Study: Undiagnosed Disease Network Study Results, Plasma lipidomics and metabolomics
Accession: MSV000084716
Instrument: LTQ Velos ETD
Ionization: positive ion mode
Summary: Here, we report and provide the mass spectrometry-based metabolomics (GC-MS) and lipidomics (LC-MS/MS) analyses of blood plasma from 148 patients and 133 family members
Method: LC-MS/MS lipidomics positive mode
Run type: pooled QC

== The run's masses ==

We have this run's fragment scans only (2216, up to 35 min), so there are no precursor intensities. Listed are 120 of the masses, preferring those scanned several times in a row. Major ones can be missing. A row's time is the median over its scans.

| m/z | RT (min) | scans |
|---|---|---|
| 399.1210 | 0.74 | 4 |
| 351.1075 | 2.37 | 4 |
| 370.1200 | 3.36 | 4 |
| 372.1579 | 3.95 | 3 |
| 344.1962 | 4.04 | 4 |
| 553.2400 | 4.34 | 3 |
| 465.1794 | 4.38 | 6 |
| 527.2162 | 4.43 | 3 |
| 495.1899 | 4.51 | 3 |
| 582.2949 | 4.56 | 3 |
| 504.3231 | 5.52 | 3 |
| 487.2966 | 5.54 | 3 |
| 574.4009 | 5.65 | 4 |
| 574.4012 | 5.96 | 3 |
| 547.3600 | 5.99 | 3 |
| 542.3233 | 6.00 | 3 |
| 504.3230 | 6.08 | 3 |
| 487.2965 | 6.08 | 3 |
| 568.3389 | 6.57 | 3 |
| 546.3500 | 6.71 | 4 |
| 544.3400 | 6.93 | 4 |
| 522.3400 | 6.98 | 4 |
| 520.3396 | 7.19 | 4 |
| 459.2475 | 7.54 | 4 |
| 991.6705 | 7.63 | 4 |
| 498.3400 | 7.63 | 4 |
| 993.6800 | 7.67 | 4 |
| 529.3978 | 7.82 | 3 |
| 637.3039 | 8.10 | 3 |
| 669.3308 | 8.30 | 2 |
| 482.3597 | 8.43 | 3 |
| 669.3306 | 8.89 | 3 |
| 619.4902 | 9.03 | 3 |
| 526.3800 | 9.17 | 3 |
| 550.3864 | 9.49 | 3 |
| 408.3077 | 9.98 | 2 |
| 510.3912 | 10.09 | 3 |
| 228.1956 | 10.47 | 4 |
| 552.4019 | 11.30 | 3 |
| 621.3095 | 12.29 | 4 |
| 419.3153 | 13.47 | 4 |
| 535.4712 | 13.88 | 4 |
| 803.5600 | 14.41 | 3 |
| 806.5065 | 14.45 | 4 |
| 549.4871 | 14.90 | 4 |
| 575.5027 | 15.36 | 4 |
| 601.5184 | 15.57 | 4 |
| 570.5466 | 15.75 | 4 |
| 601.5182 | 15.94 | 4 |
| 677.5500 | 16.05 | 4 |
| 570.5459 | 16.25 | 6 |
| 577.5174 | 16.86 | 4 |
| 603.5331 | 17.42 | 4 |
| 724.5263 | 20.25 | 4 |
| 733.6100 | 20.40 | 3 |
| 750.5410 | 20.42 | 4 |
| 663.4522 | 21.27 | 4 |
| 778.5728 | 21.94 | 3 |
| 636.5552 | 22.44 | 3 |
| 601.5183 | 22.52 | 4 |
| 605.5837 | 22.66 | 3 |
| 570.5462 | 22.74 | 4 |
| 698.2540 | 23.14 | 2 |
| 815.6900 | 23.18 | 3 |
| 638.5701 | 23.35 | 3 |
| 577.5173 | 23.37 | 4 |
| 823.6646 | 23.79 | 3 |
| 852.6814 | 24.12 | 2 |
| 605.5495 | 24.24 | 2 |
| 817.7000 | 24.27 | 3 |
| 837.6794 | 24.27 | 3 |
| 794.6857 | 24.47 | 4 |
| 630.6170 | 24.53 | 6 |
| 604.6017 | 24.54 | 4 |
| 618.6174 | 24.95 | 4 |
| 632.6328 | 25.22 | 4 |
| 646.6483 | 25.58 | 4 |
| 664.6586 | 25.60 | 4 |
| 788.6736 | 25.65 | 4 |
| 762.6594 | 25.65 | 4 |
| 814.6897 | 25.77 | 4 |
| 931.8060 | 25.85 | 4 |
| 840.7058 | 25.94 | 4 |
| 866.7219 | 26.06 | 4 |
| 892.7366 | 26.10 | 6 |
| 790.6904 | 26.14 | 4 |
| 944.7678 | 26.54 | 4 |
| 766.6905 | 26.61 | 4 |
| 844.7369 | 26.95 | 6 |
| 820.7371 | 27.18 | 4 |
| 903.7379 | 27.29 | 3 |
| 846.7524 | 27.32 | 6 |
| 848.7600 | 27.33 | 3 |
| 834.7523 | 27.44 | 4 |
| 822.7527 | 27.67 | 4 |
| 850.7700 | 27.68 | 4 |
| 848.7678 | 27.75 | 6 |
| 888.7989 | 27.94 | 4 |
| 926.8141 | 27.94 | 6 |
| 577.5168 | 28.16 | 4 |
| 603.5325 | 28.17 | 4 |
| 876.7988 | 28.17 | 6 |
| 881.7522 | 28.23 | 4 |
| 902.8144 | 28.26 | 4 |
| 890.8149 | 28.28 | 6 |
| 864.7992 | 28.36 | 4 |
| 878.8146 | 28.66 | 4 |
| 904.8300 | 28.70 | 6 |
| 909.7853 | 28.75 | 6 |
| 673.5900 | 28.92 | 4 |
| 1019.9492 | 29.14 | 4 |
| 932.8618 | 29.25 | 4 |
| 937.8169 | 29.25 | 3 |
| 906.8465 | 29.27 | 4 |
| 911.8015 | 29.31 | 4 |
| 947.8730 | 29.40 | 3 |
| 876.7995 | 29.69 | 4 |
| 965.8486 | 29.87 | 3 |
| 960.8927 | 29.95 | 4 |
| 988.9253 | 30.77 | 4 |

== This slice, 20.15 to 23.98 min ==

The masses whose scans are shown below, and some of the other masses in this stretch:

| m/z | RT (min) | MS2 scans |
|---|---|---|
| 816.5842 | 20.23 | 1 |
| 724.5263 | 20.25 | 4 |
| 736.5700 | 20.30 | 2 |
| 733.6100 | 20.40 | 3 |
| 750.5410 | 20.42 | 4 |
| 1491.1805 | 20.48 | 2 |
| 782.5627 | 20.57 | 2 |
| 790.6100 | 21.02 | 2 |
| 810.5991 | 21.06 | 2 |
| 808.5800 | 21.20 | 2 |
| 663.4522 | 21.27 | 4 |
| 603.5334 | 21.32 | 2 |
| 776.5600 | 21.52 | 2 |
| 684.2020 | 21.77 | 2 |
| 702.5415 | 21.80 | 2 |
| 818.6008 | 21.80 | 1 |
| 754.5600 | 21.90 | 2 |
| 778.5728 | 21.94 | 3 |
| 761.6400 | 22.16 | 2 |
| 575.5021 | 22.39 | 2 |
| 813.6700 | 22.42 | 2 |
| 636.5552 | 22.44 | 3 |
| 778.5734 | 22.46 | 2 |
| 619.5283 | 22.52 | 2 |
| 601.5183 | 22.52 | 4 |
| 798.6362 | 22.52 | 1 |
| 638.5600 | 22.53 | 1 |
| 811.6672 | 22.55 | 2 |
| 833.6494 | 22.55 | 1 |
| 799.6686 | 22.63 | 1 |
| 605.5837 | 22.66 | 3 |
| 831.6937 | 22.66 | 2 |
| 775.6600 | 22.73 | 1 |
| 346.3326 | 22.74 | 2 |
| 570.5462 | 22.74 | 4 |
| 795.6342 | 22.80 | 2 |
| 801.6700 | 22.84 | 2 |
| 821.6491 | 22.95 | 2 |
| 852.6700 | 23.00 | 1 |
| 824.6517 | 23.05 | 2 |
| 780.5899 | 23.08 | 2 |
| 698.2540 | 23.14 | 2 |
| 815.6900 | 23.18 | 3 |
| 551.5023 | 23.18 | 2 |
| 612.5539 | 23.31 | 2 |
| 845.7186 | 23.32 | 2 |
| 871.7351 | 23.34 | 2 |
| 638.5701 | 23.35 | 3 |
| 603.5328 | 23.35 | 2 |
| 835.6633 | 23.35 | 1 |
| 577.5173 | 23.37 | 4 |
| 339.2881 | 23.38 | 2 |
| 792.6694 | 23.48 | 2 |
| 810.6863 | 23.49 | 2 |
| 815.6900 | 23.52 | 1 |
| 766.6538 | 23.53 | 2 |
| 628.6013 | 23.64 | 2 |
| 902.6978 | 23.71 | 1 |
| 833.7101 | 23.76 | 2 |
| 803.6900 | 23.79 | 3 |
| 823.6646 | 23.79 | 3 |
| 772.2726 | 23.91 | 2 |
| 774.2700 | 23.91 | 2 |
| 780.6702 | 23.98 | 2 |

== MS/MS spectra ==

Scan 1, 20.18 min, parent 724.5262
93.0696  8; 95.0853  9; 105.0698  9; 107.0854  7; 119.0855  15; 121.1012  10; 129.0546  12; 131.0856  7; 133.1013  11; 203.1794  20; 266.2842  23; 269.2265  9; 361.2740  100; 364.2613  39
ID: The ion is C41H75NO7P+. (p = 1.00) Likely class: Glycerophospholipids.

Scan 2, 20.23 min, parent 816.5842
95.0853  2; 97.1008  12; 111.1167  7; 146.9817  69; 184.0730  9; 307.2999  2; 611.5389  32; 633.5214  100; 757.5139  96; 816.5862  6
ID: Likely formula C46H84NO7P ([M+Na]+, ion C46H84NNaO7P+). (p = 0.95) Likely class: Glycerophospholipids.

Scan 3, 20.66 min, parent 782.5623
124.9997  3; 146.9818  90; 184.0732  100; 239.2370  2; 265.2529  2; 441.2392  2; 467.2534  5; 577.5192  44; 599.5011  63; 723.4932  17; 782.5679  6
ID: The ion is C42H82NNaO8P+. (p = 0.97) Likely class: Glycerophospholipids.

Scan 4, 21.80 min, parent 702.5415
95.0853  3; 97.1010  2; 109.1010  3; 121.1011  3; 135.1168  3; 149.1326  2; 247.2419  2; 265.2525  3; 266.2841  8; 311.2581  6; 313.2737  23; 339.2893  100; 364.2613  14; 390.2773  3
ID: Likely formula C39H76NO7P ([M+H]+, ion C39H77NO7P+). (p = 0.99) Likely class: Glycerophospholipids.

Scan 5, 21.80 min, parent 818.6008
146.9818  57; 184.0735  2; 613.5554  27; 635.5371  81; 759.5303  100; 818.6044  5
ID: Likely formula C46H86NO7P ([M+Na]+, ion C46H86NNaO7P+). (p = 0.99) Likely class: Glycerophospholipids.

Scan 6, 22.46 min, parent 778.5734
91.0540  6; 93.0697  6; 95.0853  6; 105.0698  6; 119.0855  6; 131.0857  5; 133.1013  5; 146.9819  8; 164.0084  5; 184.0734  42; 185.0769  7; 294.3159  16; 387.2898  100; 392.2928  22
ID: The ion is C45H81NO7P+. (p = 1.00) Likely class: Glycerophospholipids.

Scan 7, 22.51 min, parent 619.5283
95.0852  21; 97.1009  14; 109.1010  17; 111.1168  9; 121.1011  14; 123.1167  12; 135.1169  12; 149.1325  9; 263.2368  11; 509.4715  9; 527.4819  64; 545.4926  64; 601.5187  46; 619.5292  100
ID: Precursor loses H2O to 601.5187. Likely formula C39H70O5 ([M+H]+, ion C39H71O5+). (p = 0.85)

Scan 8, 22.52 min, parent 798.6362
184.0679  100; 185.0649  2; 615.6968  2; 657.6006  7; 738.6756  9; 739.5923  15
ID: Tentative composition C46H89NO7P+. Some main peaks are unassigned, so the spectrum may be mixed.

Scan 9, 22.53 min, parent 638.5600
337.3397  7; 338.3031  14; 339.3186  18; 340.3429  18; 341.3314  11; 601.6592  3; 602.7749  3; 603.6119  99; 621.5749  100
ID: Likely inorganic or metal-containing ion. A better scan would help confirm this. (p = 0.78)

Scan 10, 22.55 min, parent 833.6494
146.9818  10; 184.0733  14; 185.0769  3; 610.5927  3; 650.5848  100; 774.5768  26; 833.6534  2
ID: Likely formula C47H91N2O6P ([M+Na]+, ion C47H91N2NaO6P+). (p = 0.97)

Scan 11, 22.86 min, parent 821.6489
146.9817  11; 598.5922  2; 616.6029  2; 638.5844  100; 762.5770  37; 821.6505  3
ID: Likely formula C46H91N2O6P ([M+Na]+, ion C46H91N2NaO6P+). (p = 0.99) Likely class: Sphingolipids.

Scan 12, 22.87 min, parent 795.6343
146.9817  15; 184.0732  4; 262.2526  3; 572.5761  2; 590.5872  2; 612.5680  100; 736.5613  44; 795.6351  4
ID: Precursor loses C3H9N to 736.5613. Likely formula C44H89N2O6P ([M+Na]+, ion C44H89N2NaO6P+). (p = 0.76)

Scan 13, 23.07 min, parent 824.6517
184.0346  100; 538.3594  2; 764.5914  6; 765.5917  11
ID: Tentative composition C48H91NO7P+. Some main peaks are unassigned, so the spectrum may be mixed.

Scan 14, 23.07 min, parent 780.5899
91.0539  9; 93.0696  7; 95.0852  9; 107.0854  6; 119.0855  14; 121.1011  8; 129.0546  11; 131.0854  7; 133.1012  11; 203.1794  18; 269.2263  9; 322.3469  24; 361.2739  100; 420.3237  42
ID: The ion is C45H83NO7P+. (p = 1.00) Likely class: Glycerophospholipids.

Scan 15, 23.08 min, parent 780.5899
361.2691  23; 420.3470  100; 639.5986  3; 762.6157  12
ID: Tentatively the lipid PE 40:3 (C45H84NO8P, [M+H-H2O]+). A better scan would help confirm this. (p = 0.69)

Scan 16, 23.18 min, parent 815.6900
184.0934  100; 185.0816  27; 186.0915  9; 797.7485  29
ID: Tentative composition C47H94N2O6P+. What was isolated is the M+2 isotope of that ion.

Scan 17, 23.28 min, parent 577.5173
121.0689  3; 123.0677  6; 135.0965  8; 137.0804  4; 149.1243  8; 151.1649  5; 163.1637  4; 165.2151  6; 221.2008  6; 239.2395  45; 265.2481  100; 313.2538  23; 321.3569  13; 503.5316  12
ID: Tentative composition C37H69O4+. A better scan would help confirm this. Some main peaks are unassigned, so the spectrum may be mixed.

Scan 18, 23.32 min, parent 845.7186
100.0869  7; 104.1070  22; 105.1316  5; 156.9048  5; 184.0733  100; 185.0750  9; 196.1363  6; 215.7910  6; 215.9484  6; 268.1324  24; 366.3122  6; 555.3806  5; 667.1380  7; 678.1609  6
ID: Small ions: 104.1070 C5H14NO+, 100.0869 C4H10N3+. Commonly read as 104.1070 (choline), though other structures fit.

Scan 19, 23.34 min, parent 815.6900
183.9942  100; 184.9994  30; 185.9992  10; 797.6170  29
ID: Tentative composition C47H94N2O6P+. What was isolated is the M+2 isotope of that ion.

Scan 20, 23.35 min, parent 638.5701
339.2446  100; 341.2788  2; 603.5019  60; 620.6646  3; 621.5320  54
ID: The ion is C39H76NO5+. A better scan would help confirm this. Some main peaks are unassigned, so the spectrum may be mixed.

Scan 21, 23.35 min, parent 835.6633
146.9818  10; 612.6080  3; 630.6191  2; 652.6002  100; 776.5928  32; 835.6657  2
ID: Lipid SM 42:2;O2 (C47H93N2O6P, [M+Na]+); chains and positions are not fixed. (p = 0.95)

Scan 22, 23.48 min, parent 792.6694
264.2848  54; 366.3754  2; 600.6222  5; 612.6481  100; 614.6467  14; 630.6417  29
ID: The ion is C48H90NO7+. A better scan would help confirm this.

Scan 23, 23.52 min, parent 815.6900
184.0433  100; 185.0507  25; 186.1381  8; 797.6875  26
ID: Tentatively the lipid SM 42:2;O2 (C47H93N2O6P, [M+H]+). What was isolated is the M+2 isotope of that ion. (p = 0.56)

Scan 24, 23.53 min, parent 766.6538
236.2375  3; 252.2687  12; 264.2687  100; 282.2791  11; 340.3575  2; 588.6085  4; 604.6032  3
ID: Likely formula C46H89NO8 ([M+H-H2O]+, ion C46H88NO7+). (p = 0.99) Likely class: Sphingolipids.

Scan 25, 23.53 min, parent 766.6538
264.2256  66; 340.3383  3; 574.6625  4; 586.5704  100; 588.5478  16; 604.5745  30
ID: Probably HexCer 40:1;O2, C46H89NO8, as [M+H-H2O]+. A better scan would help confirm this. (p = 0.78)

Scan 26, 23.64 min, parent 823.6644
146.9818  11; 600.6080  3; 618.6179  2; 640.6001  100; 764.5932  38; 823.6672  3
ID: Likely formula C46H93N2O6P ([M+Na]+, ion C46H93N2NaO6P+). (p = 0.92) Likely class: Sphingolipids.

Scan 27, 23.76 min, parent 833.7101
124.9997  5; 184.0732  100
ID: Likely formula C47H97N2O7P ([M+H]+, ion C47H98N2O7P+). A better scan would help confirm this. (p = 0.80)

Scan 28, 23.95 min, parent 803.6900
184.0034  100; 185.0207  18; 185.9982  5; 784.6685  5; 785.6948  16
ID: Tentative composition C46H94N2O6P+. What was isolated is the M+2 isotope of that ion.

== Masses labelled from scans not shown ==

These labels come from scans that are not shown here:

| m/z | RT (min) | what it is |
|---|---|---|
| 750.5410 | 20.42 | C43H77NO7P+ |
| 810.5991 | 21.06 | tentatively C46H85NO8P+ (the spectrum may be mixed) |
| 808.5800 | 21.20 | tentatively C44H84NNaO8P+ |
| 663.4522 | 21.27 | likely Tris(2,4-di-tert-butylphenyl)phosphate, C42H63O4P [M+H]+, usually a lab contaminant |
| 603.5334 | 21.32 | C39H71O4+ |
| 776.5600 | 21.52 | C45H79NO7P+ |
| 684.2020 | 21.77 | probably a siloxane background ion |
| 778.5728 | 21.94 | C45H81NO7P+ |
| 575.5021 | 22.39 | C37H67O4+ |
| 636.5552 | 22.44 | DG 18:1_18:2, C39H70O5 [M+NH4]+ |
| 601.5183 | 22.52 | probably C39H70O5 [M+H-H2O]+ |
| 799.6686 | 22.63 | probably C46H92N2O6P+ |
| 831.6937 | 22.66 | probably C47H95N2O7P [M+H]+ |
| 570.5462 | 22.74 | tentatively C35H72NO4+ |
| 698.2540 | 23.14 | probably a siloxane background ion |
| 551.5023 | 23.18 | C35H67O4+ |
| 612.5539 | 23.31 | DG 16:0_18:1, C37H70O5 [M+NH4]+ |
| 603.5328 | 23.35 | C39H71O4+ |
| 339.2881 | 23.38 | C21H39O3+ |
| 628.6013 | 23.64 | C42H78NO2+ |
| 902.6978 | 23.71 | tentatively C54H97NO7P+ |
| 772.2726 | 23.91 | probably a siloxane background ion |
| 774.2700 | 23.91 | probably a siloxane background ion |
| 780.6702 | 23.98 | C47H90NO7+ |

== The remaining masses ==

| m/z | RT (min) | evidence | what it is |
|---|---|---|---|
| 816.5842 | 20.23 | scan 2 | probably C46H84NO7P [M+Na]+ |
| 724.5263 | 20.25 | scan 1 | C41H75NO7P+ |
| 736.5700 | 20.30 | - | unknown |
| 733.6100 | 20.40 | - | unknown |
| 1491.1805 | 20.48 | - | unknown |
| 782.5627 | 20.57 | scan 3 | C42H82NNaO8P+ |
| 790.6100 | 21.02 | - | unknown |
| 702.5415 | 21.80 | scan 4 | probably C39H76NO7P [M+H]+ |
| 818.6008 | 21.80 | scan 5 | probably C46H86NO7P [M+Na]+ |
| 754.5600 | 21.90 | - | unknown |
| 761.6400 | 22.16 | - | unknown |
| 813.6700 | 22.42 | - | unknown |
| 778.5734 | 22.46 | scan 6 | C45H81NO7P+ |
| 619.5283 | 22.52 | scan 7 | probably C39H70O5 [M+H]+ |
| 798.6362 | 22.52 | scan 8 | tentatively C46H89NO7P+ (the spectrum may be mixed) |
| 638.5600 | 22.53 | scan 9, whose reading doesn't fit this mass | unknown |
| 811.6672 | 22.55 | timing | probably [M+H]+ of the molecule that gives 833.6494 (C47H91N2O6P) |
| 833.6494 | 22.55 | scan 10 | probably C47H91N2O6P [M+Na]+ |
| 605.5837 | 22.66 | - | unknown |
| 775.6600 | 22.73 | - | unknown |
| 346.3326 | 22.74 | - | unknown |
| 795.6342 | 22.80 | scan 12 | probably C44H89N2O6P [M+Na]+ |
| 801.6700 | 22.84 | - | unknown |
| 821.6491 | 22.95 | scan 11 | probably C46H91N2O6P [M+Na]+ |
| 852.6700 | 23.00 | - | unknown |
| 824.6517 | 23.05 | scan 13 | tentatively C48H91NO7P+ (the spectrum may be mixed) |
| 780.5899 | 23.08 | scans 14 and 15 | tentatively PE 40:3, C45H84NO8P [M+H-H2O]+ |
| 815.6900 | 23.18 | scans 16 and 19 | perhaps an isotope peak of C47H94N2O6P+ |
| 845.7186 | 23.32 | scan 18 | unknown |
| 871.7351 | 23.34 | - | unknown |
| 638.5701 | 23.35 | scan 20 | probably C39H76NO5+ (the spectrum may be mixed) |
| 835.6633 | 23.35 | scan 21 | SM 42:2;O2, C47H93N2O6P [M+Na]+ |
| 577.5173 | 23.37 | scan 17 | tentatively C37H69O4+ (the spectrum may be mixed) |
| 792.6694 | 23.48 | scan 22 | probably C48H90NO7+ |
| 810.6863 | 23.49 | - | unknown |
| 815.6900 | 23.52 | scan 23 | perhaps an isotope peak of C47H94N2O6P+ |
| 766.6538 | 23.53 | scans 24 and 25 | likely HexCer 40:1;O2, C46H89NO8 [M+H-H2O]+ |
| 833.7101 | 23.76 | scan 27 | probably C47H97N2O7P [M+H]+ |
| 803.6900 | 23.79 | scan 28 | perhaps an isotope peak of C46H94N2O6P+ |
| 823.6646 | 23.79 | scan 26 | probably C46H93N2O6P [M+Na]+ |

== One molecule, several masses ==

- At 22.55 min, 2 masses probably come from one molecule, C47H91N2O6P: 833.6494 [M+Na]+ and 811.6672 [M+H]+.